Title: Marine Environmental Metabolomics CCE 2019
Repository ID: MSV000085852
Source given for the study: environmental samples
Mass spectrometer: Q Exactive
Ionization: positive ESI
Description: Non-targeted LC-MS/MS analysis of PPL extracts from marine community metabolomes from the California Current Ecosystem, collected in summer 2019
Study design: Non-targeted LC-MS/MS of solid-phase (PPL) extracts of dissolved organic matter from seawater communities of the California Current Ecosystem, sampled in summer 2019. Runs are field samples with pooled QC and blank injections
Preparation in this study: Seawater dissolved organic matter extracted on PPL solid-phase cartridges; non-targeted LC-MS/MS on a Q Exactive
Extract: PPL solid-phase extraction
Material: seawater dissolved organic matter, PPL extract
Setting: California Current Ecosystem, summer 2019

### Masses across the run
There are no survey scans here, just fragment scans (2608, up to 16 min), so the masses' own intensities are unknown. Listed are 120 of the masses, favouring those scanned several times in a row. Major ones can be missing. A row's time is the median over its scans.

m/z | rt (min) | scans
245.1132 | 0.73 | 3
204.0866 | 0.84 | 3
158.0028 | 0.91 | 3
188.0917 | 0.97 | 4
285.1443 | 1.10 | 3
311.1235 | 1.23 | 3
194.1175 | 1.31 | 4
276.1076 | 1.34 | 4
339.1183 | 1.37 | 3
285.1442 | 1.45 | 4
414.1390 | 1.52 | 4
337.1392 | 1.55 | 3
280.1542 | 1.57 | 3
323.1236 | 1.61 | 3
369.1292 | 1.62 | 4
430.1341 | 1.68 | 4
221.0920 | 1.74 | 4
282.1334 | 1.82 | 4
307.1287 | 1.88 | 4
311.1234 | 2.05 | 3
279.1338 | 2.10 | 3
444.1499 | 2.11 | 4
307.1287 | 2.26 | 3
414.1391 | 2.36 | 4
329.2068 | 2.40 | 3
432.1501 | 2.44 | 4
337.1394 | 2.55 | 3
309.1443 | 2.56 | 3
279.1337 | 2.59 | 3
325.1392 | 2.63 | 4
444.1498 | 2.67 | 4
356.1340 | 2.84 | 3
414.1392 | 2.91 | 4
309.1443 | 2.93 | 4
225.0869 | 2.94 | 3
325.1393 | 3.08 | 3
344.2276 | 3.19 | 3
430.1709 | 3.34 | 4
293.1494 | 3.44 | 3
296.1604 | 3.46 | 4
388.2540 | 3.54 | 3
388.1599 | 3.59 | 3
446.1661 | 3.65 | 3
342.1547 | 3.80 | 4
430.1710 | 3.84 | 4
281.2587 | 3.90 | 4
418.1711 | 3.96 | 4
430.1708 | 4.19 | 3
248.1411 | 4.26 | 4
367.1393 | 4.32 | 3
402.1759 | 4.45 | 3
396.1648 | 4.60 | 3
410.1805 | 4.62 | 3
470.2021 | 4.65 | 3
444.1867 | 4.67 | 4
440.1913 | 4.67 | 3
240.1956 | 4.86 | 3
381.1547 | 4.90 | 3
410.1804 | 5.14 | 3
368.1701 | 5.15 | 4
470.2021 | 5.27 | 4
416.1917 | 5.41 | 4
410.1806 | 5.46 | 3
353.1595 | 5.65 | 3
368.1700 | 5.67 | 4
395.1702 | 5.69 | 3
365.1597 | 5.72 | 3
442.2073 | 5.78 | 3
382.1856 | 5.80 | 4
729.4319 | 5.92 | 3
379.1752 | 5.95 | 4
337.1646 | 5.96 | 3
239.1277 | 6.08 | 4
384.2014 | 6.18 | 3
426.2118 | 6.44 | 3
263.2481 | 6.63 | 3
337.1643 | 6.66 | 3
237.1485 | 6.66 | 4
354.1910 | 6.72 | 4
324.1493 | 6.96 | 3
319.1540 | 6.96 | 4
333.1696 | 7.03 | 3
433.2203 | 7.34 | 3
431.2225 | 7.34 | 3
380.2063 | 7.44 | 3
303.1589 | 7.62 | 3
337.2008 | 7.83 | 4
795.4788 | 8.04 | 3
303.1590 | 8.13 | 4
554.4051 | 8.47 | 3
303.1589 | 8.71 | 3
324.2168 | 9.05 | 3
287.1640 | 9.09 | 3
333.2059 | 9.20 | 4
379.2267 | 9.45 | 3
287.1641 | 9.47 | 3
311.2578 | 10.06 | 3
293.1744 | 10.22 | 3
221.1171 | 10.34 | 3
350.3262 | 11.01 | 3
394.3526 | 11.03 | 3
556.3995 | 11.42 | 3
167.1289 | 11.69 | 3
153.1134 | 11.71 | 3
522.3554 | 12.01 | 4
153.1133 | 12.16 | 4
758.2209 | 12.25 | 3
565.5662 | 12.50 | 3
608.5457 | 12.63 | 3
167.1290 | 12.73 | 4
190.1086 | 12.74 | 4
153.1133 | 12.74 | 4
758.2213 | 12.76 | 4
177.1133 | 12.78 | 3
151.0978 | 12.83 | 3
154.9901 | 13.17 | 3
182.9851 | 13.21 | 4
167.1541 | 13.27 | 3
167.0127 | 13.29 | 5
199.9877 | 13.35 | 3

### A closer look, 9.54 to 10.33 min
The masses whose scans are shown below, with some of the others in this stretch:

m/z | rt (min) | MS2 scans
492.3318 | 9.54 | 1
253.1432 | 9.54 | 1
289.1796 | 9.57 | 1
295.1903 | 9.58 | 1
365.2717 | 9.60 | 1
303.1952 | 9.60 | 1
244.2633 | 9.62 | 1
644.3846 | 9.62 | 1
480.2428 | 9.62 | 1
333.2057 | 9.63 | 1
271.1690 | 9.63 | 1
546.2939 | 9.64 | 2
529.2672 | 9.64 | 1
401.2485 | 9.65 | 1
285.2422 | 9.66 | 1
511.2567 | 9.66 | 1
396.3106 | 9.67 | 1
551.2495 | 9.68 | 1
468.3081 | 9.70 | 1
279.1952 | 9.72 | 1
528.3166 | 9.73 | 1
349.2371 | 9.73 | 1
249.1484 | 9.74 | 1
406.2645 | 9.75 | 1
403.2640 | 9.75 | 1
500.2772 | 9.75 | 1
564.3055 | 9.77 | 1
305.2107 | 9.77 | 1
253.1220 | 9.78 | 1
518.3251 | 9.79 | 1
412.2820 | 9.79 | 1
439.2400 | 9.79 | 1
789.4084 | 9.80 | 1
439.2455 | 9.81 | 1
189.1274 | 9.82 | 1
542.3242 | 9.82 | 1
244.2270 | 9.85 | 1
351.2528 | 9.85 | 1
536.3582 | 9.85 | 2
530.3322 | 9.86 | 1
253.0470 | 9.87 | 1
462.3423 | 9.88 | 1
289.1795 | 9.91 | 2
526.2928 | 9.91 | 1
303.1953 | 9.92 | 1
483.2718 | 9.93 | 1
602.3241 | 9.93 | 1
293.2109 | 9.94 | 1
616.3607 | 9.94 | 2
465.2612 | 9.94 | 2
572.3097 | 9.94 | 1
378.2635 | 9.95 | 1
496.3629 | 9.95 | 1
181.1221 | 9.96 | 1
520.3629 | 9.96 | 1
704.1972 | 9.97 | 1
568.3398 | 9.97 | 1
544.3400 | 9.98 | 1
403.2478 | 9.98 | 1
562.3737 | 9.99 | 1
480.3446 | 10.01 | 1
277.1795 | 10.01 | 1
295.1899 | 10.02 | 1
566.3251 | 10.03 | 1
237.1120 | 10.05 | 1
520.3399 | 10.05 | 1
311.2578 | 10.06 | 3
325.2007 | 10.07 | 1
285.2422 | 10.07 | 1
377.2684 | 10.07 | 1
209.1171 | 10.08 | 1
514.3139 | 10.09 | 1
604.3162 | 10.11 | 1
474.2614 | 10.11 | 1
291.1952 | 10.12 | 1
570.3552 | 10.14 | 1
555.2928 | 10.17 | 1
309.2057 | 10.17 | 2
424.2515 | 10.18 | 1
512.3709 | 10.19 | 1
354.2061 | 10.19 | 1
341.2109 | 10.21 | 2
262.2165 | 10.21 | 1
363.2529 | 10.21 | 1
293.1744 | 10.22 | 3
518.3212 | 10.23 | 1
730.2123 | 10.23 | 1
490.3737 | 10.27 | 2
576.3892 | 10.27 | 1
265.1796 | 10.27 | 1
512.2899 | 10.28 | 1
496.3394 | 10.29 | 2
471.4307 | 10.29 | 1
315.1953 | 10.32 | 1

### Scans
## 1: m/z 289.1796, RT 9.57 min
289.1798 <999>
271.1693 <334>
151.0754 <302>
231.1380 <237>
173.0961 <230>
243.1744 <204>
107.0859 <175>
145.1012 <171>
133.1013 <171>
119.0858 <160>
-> The ion is C18H25O3+.
Possible structures for C18H24O3 [M+H]+ (probability): 0.11 CC(=O)C=CC=C(C)C=CC1=C(C)C(=O)C(O)CC1(C)C; 0.89 other
Peak assignments: 107.0859: C8H11+; 119.0858: C9H11+; 151.0754: C9H11O2+; 173.0961: C12H13O+; 231.1380: C15H19O2+ (C3H6O lost); 243.1744: C17H23O+ (CH2O2 lost); 271.1693: C18H23O2+ (H2O lost); 289.1798: precursor

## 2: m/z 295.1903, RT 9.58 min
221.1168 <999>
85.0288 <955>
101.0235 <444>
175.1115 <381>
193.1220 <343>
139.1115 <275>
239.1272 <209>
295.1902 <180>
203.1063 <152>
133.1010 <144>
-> Ion C17H27O4+, likely [M+H]+ of C17H26O4; structure open.
Peak assignments: 85.0288: C4H5O2+; 101.0235: C4H5O3+; 139.1115: C9H15O+; 175.1115: C12H15O+; 193.1220: C12H17O2+; 295.1902: precursor

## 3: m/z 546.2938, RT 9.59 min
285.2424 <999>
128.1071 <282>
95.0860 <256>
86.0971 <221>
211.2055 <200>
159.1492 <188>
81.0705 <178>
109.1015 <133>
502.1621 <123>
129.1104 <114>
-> The ion is C23H48NO11S+. This scan alone may not settle the call.
Peak assignments: 81.0705: C6H9+; 95.0860: C7H11+; 109.1015: C8H13+; 211.2055: C14H27O+; 285.2424: C17H33O3+

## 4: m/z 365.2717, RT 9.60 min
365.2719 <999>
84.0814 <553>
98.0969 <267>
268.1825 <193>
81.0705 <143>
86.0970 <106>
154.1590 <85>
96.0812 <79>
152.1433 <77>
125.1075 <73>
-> Low-mass fragments fit 154.1590 C10H20N+, 152.1433 C10H18N+, 125.1075 C7H13N2+, 98.0969 C6H12N+, 96.0812 C6H10N+, 86.0970 C5H12N+, 84.0814 C5H10N+, 81.0705 C6H9+.

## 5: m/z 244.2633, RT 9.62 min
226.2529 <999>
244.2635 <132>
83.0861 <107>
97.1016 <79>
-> Tentatively the lipid SPB 15:0;O (C15H33NO, [M+H]+).
Peak assignments: 83.0861: C6H11+; 97.1016: C7H13+; 226.2529: C15H32N+ (H2O lost); 244.2635: precursor

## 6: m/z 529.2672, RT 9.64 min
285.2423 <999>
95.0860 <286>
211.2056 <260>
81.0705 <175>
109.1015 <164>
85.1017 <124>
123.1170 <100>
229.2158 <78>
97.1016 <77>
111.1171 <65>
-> Likely the lipid SQMG 14:0 (C23H44O11S, [M+H]+).
Peak assignments: 81.0705: C6H9+; 85.1017: C6H13+; 95.0860: C7H11+; 97.1016: C7H13+; 109.1015: C8H13+; 111.1171: C8H15+; 123.1170: C9H15+; 211.2056: C14H27O+; 285.2423: C17H33O3+

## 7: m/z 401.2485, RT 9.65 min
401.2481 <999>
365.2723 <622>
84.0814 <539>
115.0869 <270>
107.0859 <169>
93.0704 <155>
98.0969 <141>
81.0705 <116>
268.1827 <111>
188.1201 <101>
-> Precursor loses HCl to 365.2723. Low-mass fragments fit 115.0869 C5H11N2O+, 107.0859 C8H11+, 98.0969 C6H12N+, 93.0704 C7H9+, 84.0814 C5H10N+, 81.0705 C6H9+.

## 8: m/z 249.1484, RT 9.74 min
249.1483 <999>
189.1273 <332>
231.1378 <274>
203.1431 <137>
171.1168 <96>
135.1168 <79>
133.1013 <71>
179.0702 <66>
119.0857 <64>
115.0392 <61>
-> The ion is C15H21O3+.
Peak assignments: 115.0392: C5H7O3+; 119.0857: C9H11+; 135.1168: C10H15+; 171.1168: C13H15+ (C2H6O3 lost); 179.0702: C10H11O3+ (C5H10 lost); 189.1273: C13H17O+ (C2H4O2 lost); 203.1431: C14H19O+ (CH2O2 lost); 231.1378: C15H19O2+ (H2O lost); 249.1483: precursor

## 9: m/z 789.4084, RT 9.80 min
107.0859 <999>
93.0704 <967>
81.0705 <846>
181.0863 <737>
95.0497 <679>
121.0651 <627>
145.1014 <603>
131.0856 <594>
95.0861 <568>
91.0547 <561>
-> Low-mass fragments fit 131.0856 C10H11+, 121.0651 C8H9O+, 107.0859 C8H11+, 95.0861 C7H11+, 95.0497 C6H7O+, 93.0704 C7H9+, 91.0547 C7H7+, 81.0705 C6H9+.

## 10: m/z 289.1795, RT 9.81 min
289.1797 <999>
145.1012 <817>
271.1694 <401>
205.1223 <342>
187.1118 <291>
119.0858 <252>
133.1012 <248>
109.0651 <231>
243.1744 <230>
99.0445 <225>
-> The ion is C18H25O3+.
Peak assignments: 99.0445: C5H7O2+; 109.0651: C7H9O+; 119.0858: C9H11+; 187.1118: C13H15O+; 205.1223: C13H17O2+ (C5H8O lost); 243.1744: C17H23O+ (CH2O2 lost); 271.1694: C18H23O2+ (H2O lost); 289.1797: precursor

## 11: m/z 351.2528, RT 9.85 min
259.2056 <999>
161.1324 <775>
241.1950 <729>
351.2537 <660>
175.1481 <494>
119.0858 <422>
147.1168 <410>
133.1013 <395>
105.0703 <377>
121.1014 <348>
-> The ion is C21H35O4+.
Peak assignments: 105.0703: C8H9+; 119.0858: C9H11+; 147.1168: C11H15+; 161.1324: C12H17+; 175.1481: C13H19+; 241.1950: C18H25+; 259.2056: C18H27O+ (C3H8O3 lost); 351.2537: precursor

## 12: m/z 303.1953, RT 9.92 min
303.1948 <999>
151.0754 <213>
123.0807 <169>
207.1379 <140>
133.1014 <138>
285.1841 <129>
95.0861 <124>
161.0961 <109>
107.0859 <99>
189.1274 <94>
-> The ion is C19H27O3+.
Peak assignments: 95.0861: C7H11+; 107.0859: C8H11+; 123.0807: C8H11O+; 151.0754: C9H11O2+; 161.0961: C11H13O+; 189.1274: C13H17O+; 207.1379: C13H19O2+ (C6H8O lost); 303.1948: precursor

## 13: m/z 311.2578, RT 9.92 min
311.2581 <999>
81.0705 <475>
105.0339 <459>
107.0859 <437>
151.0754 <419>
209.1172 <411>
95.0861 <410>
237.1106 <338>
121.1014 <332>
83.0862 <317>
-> The ion is C19H35O3+.
Peak assignments: 81.0705: C6H9+; 83.0862: C6H11+; 95.0861: C7H11+; 105.0339: C7H5O+; 107.0859: C8H11+; 151.0754: C9H11O2+; 311.2581: precursor

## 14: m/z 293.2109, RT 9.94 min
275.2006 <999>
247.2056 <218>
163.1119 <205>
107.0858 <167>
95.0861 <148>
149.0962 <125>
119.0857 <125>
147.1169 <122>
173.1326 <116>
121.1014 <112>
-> The ion is C18H29O3+.
Peak assignments: 95.0861: C7H11+; 107.0858: C8H11+; 119.0857: C9H11+; 147.1169: C11H15+; 149.0962: C10H13O+; 163.1119: C11H15O+; 173.1326: C13H17+; 247.2056: C17H27O+ (CH2O2 lost); 275.2006: C18H27O2+ (H2O lost)

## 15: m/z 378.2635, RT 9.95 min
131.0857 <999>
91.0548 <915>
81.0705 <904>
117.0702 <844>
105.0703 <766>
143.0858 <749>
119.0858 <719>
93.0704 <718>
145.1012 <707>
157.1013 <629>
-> Ion C22H36NO4+, likely [M+NH4]+ of C22H32O4; structure open.
Possible structures for C22H32O4 [M+NH4]+ (probability): 0.48 Iloprost, CC#CCC(C)C(O)C=CC1C(O)CC2CC(=CCCCC(=O)O)CC21; 0.52 other
Peak assignments: 81.0705: C6H9+; 91.0548: C7H7+; 93.0704: C7H9+; 105.0703: C8H9+; 117.0702: C9H9+; 119.0858: C9H11+; 131.0857: C10H11+; 143.0858: C11H11+; 157.1013: C12H13+

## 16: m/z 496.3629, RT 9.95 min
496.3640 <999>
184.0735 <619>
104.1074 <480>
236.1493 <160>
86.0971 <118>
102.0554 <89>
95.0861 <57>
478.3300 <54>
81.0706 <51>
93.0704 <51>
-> Lipid: LDGTS 18:3 (C28H49NO6, [M+H]+).
Peak assignments: 81.0706: C6H9+; 93.0704: C7H9+; 95.0861: C7H11+; 102.0554: C4H8NO2+; 236.1493: C10H22NO5+; 496.3640: precursor

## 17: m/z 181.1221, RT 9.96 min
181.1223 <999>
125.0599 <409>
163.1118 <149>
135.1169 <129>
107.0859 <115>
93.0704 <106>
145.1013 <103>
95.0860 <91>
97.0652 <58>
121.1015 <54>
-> Ion C11H17O2+, likely [M+H]+ of C11H16O2; structure open.
Peak assignments: 93.0704: C7H9+ (C4H8O2 lost); 95.0860: C7H11+ (C4H6O2 lost); 97.0652: C6H9O+ (C5H8O lost); 107.0859: C8H11+ (C3H6O2 lost); 125.0599: C7H9O2+ (C4H8 lost); 135.1169: C10H15+ (CH2O2 lost); 163.1118: C11H15O+ (H2O lost); 181.1223: precursor

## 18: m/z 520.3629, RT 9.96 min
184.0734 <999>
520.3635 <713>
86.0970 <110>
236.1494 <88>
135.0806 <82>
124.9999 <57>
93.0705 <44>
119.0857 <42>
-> Level 4: C30H50NO6+.
Peak assignments: 86.0970: C5H12N+; 93.0705: C7H9+; 119.0857: C9H11+; 135.0806: C9H11O+; 236.1494: C10H22NO5+; 520.3635: precursor

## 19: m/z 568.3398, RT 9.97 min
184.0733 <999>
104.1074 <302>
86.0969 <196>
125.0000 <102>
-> Lipid: LPC 22:6 (C30H50NO7P, [M+H]+). Double-bond position and branching are not determined.
Peak assignments: 86.0969: C5H12N+; 104.1074: C5H14NO+; 125.0000: C2H6O4P+; 184.0733: C5H15NO4P+

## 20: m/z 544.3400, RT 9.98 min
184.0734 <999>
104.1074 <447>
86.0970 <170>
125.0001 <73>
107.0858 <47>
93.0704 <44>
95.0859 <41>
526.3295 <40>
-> lysophosphatidylcholine; LPC 20:4; C28H50NO7P; [M+H]+.
Peak assignments: 86.0970: C5H12N+; 93.0704: C7H9+; 95.0859: C7H11+; 104.1074: C5H14NO+; 107.0858: C8H11+; 125.0001: C2H6O4P+; 184.0734: C5H15NO4P+; 526.3295: C28H49NO6P+ (H2O lost)

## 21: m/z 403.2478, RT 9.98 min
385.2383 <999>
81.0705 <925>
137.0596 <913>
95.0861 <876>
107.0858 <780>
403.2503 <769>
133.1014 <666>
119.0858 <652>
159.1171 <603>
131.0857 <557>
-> Ion C24H35O5+, likely [M+H]+ of C24H34O5; structure open.
Possible structures for C24H34O5 [M+H]+ (probability): 0.16 Gamabufotalin, CC12CCC(O)CC1CCC1C2C(O)CC2(C)C(c3ccc(=O)oc3)CCC12O; 0.07 Aspernidgulene B1, CCC(C)C(=O)C(C)=CC(C)=CC=CC=CC1(C)C(C)C(=O)OC1C(C)C(=O)O; 0.04 CC1=C2C(C)C(=O)C3(C)C(C)CC4OCC4C3C3OC(=O)OC3(CC1C)C2(C)C; 0.73 other
Peak assignments: 81.0705: C6H9+; 95.0861: C7H11+; 107.0858: C8H11+; 119.0858: C9H11+; 131.0857: C10H11+; 137.0596: C8H9O2+; 159.1171: C12H15+; 385.2383: C24H33O4+ (H2O lost); 403.2503: precursor

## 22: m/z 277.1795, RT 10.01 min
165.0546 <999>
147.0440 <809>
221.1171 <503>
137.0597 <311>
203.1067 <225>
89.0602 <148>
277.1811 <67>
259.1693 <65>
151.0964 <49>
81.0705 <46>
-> The ion is C17H25O3+.
Peak assignments: 81.0705: C6H9+; 137.0597: C8H9O2+; 147.0440: C9H7O2+; 165.0546: C9H9O3+; 203.1067: C13H15O2+ (C4H10O lost); 221.1171: C13H17O3+ (C4H8 lost); 259.1693: C17H23O2+ (H2O lost); 277.1811: precursor

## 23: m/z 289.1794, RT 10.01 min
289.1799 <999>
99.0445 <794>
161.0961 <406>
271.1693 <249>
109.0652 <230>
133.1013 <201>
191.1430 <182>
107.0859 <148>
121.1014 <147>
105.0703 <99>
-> The ion is C18H25O3+.
Peak assignments: 99.0445: C5H7O2+; 105.0703: C8H9+; 107.0859: C8H11+; 109.0652: C7H9O+; 161.0961: C11H13O+; 191.1430: C13H19O+ (C5H6O2 lost); 271.1693: C18H23O2+ (H2O lost); 289.1799: precursor

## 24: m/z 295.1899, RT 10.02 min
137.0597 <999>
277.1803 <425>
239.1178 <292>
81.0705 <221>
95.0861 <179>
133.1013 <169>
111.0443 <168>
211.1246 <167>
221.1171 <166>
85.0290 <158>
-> Ion C17H27O4+, likely [M+H]+ of C17H26O4; structure open.
Peak assignments: 81.0705: C6H9+; 85.0290: C4H5O2+; 95.0861: C7H11+; 111.0443: C6H7O2+; 137.0597: C8H9O2+; 221.1171: C13H17O3+ (C4H10O lost); 277.1803: C17H25O3+ (H2O lost)

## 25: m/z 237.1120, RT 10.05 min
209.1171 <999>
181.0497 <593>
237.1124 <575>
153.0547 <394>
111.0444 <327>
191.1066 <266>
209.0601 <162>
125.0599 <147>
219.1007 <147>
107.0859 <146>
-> The ion is C13H17O4+.
Possible structures for C13H16O4 [M+H]+ (probability): 0.06 CC1(C)CC(=O)C2=C(C1)OC1OC(=O)CC21C; 0.06 CC1(C)CC(=O)C2=C(C1)OC1(CCC(=O)O1)C2; 0.88 other
Peak assignments: 107.0859: C8H11+; 111.0444: C6H7O2+; 125.0599: C7H9O2+; 153.0547: C8H9O3+ (C5H8O lost); 181.0497: C9H9O4+ (C4H8 lost); 191.1066: C12H15O2+ (CH2O2 lost); 209.1171: C12H17O3+ (CO lost); 237.1124: precursor

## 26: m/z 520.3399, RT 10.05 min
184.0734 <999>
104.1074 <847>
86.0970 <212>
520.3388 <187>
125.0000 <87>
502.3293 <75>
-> [M+H]+ of LPC 18:2, C26H50NO7P (rule-based lipid annotation). The chain is known only by its carbons and double bonds.
Peak assignments: 86.0970: C5H12N+; 104.1074: C5H14NO+; 125.0000: C2H6O4P+; 184.0734: C5H15NO4P+; 502.3293: C26H49NO6P+ (H2O lost); 520.3388: precursor

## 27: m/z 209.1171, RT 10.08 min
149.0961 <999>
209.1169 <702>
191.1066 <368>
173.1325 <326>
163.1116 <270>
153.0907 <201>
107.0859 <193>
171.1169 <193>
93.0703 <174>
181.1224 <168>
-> The ion is C12H17O3+.
Peak assignments: 93.0703: C7H9+; 107.0859: C8H11+; 149.0961: C10H13O+ (C2H4O2 lost); 153.0907: C9H13O2+ (C3H4O lost); 163.1116: C11H15O+ (CH2O2 lost); 181.1224: C11H17O2+ (CO lost); 191.1066: C12H15O2+ (H2O lost); 209.1169: precursor

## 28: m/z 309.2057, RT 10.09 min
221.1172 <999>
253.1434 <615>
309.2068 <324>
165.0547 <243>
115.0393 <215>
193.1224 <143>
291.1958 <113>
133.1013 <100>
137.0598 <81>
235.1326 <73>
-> The ion is C18H29O4+.
Peak assignments: 115.0393: C5H7O3+; 137.0598: C8H9O2+; 165.0547: C9H9O3+; 193.1224: C12H17O2+; 221.1172: C13H17O3+ (C5H12O lost); 235.1326: C14H19O3+ (C4H10O lost); 253.1434: C14H21O4+ (C4H8 lost); 291.1958: C18H27O3+ (H2O lost); 309.2068: precursor

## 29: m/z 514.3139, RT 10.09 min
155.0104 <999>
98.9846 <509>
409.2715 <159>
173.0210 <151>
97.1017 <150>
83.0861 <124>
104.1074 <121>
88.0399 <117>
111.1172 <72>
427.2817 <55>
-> Ion C23H49NO9P+, likely [M+H]+ of C23H48NO9P; structure open.
Peak assignments: 83.0861: C6H11+; 88.0399: C3H6NO2+; 97.1017: C7H13+; 98.9846: H4O4P+; 104.1074: C5H14NO+; 111.1172: C8H15+; 155.0104: C3H8O5P+; 173.0210: C3H10O6P+; 409.2715: C20H42O6P+

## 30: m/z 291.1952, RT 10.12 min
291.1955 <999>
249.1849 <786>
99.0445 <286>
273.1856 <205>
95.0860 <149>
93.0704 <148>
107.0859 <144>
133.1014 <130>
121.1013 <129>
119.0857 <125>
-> The ion is C18H27O3+.
Peak assignments: 93.0704: C7H9+; 95.0860: C7H11+; 99.0445: C5H7O2+; 107.0859: C8H11+; 119.0857: C9H11+; 249.1849: C16H25O2+ (C2H2O lost); 273.1856: C18H25O2+ (H2O lost); 291.1955: precursor

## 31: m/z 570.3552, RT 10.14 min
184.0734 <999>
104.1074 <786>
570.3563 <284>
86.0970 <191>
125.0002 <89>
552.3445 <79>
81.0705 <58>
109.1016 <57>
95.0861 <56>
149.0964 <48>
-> Fragments are those of a lysophosphatidylcholine. Mass fits LPC 22:5, C30H52NO7P, as [M+H]+.
Peak assignments: 81.0705: C6H9+; 86.0970: C5H12N+; 95.0861: C7H11+; 104.1074: C5H14NO+; 109.1016: C8H13+; 125.0002: C2H6O4P+; 149.0964: C10H13O+; 184.0734: C5H15NO4P+; 570.3563: precursor

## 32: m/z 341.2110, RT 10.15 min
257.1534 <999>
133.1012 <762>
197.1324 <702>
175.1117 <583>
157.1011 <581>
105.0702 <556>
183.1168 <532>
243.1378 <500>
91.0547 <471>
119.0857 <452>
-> The ion is C22H29O3+.
Peak assignments: 91.0547: C7H7+; 105.0702: C8H9+; 119.0857: C9H11+; 157.1011: C12H13+; 175.1117: C12H15O+; 183.1168: C14H15+; 197.1324: C15H17+; 243.1378: C16H19O2+ (C6H10O lost); 257.1534: C17H21O2+ (C5H8O lost)

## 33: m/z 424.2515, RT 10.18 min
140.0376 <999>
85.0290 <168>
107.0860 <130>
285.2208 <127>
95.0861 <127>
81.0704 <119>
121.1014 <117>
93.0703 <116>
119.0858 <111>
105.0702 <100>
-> Ion formula probably C23H38NO4S+.
Peak assignments: 81.0704: C6H9+; 85.0290: C4H5O2+; 93.0703: C7H9+; 95.0861: C7H11+; 105.0702: C8H9+; 107.0860: C8H11+; 119.0858: C9H11+; 140.0376: C3H10NO3S+

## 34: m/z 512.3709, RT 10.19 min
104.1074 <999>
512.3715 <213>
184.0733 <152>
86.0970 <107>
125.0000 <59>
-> The ion is C25H55NO7P+. Class: Glycerophospholipids.
Peak assignments: 86.0970: C5H12N+; 104.1074: C5H14NO+; 125.0000: C2H6O4P+; 184.0733: C5H15NO4P+; 512.3715: precursor

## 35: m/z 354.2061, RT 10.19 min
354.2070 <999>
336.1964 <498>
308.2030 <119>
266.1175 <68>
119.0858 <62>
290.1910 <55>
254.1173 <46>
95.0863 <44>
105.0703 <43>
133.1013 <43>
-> The ion is C22H28NO3+.
Peak assignments: 95.0863: C7H11+; 105.0703: C8H9+; 119.0858: C9H11+; 266.1175: C17H16NO2+ (C5H12O lost); 290.1910: C21H24N+ (CH2O2 + H2O lost); 336.1964: C22H26NO2+ (H2O lost); 354.2070: precursor

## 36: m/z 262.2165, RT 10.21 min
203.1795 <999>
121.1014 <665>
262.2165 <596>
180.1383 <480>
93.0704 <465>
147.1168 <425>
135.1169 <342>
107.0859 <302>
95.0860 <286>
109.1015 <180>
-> The ion is C17H28NO+.
Peak assignments: 93.0704: C7H9+; 95.0860: C7H11+; 107.0859: C8H11+; 109.1015: C8H13+; 135.1169: C10H15+; 147.1168: C11H15+; 180.1383: C11H18NO+ (C6H10 lost); 203.1795: C15H23+ (C2H5NO lost); 262.2165: precursor

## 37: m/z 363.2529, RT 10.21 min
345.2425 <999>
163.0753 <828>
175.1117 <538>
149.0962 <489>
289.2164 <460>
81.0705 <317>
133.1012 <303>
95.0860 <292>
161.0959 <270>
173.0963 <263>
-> Ion C22H35O4+, likely [M+H]+ of C22H34O4; structure open.
Peak assignments: 81.0705: C6H9+; 95.0860: C7H11+; 149.0962: C10H13O+; 161.0959: C11H13O+; 163.0753: C10H11O2+; 173.0963: C12H13O+; 175.1117: C12H15O+; 289.2164: C19H29O2+ (C3H6O2 lost); 345.2425: C22H33O3+ (H2O lost)

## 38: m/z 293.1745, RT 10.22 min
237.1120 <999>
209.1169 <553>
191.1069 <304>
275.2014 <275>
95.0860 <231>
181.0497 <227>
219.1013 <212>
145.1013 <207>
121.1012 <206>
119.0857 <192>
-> The ion is C17H25O4+.
Peak assignments: 95.0860: C7H11+; 119.0857: C9H11+; 181.0497: C9H9O4+; 191.1069: C12H15O2+; 209.1169: C12H17O3+ (C5H8O lost); 219.1013: C13H15O3+ (C4H10O lost); 237.1120: C13H17O4+ (C4H8 lost)

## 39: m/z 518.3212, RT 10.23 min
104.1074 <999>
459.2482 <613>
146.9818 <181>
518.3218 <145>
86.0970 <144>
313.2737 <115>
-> LPC 16:0, C24H50NO7P, [M+Na]+ (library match).
Peak assignments: 86.0970: C5H12N+; 104.1074: C5H14NO+; 146.9818: C2H5NaO4P+; 313.2737: C19H37O3+; 459.2482: C21H41NaO7P+ (C3H9N lost); 518.3218: precursor

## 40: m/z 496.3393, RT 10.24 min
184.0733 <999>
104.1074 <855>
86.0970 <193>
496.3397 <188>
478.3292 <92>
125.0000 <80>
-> Appears at about the same time as scan 39, and the two masses fit one molecule, C24H50NO7P, as [M+Na]+ there and [M+H]+ here. [M+H]+ of LPC 16:0, C24H50NO7P (rule-based lipid annotation).
Peak assignments: 86.0970: C5H12N+; 104.1074: C5H14NO+; 125.0000: C2H6O4P+; 184.0733: C5H15NO4P+; 478.3292: C24H49NO6P+ (H2O lost); 496.3397: precursor

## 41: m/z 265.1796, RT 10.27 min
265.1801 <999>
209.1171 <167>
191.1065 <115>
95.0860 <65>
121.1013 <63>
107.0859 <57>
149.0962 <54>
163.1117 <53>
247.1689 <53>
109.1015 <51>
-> The ion is C16H25O3+.
Peak assignments: 95.0860: C7H11+; 107.0859: C8H11+; 109.1015: C8H13+; 149.0962: C10H13O+; 163.1117: C11H15O+; 191.1065: C12H15O2+ (C4H10O lost); 209.1171: C12H17O3+ (C4H8 lost); 265.1801: precursor

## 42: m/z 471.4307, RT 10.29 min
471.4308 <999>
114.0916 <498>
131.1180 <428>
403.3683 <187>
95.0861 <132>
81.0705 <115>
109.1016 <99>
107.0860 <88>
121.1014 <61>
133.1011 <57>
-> Ion C31H55N2O+, likely [M+H]+ of C31H54N2O; structure open.
Possible structures for C31H54N2O [M+H]+ (probability): 0.10 CC(=O)NCCCCN(CC=C(C)C)CC=C(C)CCC=C(C)CCC=C(C)CCC=C(C)C (in silico); 0.90 other
Peak assignments: 81.0705: C6H9+; 95.0861: C7H11+; 107.0860: C8H11+; 109.1016: C8H13+; 114.0916: C6H12NO+; 131.1180: C6H15N2O+; 403.3683: C26H47N2O+ (C5H8 lost); 471.4308: precursor

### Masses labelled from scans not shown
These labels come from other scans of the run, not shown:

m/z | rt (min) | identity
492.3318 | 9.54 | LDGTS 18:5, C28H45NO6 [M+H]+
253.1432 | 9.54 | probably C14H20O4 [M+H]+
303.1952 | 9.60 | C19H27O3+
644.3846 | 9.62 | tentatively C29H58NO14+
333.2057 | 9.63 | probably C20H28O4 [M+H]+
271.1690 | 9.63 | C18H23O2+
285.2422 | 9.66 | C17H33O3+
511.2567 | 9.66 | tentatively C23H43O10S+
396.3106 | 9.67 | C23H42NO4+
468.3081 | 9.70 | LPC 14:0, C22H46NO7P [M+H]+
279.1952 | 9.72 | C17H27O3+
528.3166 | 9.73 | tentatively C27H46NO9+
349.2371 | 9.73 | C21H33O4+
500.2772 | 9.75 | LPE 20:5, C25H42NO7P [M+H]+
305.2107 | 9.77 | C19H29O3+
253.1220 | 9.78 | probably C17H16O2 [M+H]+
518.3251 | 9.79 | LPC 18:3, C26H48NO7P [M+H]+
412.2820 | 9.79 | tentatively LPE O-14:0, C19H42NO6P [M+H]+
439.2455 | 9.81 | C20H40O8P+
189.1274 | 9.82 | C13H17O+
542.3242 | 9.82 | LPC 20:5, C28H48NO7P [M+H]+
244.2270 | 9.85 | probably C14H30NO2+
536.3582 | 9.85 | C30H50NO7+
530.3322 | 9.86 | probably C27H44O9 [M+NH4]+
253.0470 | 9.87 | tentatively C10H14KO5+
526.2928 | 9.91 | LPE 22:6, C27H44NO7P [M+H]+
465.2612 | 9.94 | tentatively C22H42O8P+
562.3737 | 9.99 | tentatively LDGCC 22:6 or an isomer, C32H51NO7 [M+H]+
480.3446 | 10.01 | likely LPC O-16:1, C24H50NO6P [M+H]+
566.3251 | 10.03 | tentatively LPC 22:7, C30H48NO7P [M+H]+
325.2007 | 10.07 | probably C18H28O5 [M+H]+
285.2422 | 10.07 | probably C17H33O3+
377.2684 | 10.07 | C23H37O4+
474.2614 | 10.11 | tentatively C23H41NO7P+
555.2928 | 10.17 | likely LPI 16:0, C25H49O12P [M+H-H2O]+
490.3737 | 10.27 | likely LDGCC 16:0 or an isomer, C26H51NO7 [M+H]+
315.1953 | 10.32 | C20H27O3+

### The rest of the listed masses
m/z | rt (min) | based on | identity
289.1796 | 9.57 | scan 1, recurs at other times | C18H25O3+ (perhaps background, or a peak's tail)
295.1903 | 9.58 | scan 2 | probably C17H26O4 [M+H]+
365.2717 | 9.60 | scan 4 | unknown
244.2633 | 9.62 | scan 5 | tentatively SPB 15:0;O, C15H33NO [M+H]+
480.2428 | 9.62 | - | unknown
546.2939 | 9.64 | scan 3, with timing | probably [M+NH4]+ of the molecule that gives 529.2672 (likely SQMG 14:0)
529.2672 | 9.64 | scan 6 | likely SQMG 14:0, C23H44O11S [M+H]+
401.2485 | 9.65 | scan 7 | unknown
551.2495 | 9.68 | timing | probably [M+Na]+ of the molecule that gives 529.2672 (likely SQMG 14:0)
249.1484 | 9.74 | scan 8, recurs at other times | C15H21O3+ (perhaps background, or a peak's tail)
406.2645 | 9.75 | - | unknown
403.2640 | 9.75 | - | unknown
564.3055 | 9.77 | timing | probably [M+Na]+ of the molecule that gives 542.3242 (LPC 20:5)
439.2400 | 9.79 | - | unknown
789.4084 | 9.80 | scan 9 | unknown
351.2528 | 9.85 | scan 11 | C21H35O4+
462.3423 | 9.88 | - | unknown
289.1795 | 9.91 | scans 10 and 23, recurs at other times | C18H25O3+ (perhaps background, or a peak's tail)
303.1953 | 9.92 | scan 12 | C19H27O3+
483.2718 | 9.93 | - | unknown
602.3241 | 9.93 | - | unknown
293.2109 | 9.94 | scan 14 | C18H29O3+
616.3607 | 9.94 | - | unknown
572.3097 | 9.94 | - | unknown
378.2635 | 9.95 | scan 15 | probably C22H32O4 [M+NH4]+
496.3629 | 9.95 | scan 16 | LDGTS 18:3, C28H49NO6 [M+H]+
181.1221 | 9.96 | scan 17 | probably C11H16O2 [M+H]+
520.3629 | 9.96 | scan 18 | C30H50NO6+
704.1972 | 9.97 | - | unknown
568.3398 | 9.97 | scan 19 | LPC 22:6, C30H50NO7P [M+H]+
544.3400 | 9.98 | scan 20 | LPC 20:4, C28H50NO7P [M+H]+
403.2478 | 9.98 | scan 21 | probably C24H34O5 [M+H]+
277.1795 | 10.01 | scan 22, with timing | probably [M+H-H2O]+ of the molecule that gives 295.1899 (C17H26O4)
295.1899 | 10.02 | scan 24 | probably C17H26O4 [M+H]+
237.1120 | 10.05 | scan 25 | C13H17O4+
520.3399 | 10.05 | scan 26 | LPC 18:2, C26H50NO7P [M+H]+
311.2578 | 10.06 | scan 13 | C19H35O3+
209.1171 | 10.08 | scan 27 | C12H17O3+
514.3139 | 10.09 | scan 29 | probably C23H48NO9P [M+H]+
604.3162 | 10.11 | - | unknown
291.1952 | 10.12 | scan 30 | C18H27O3+
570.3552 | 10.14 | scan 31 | LPC 22:5, C30H52NO7P [M+H]+
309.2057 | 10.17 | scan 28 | C18H29O4+
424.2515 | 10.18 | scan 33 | tentatively C23H38NO4S+
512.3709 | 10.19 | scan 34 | C25H55NO7P+
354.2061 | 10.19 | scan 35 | C22H28NO3+
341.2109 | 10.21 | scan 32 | C22H29O3+
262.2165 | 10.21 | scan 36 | C17H28NO+
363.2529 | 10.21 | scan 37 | probably C22H34O4 [M+H]+
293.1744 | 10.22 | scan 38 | C17H25O4+
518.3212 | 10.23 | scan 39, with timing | probably [M+Na]+ of the molecule that gives 496.3394 (LPC 16:0)
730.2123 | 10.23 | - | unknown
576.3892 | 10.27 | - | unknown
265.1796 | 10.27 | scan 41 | C16H25O3+
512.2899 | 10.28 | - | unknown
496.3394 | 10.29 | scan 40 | LPC 16:0, C24H50NO7P [M+H]+
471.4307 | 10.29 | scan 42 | probably C31H54N2O [M+H]+

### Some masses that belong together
- At 9.64 min, 3 masses probably come from one molecule, likely SQMG 14:0 (C23H44O11S): 529.2672 [M+H]+, 551.2495 [M+Na]+ and 546.2939 [M+NH4]+.
- At 9.82 min, 2 masses probably come from one molecule, LPC 20:5 (C28H48NO7P): 542.3242 [M+H]+ and 564.3055 [M+Na]+.
- At 10.02 min, 2 masses probably come from one molecule, C17H26O4: 295.1899 [M+H]+ and 277.1795 [M+H-H2O]+.
- At 10.29 min, 2 masses probably come from one molecule, LPC 16:0 (C24H50NO7P): 496.3394 [M+H]+ and 518.3212 [M+Na]+.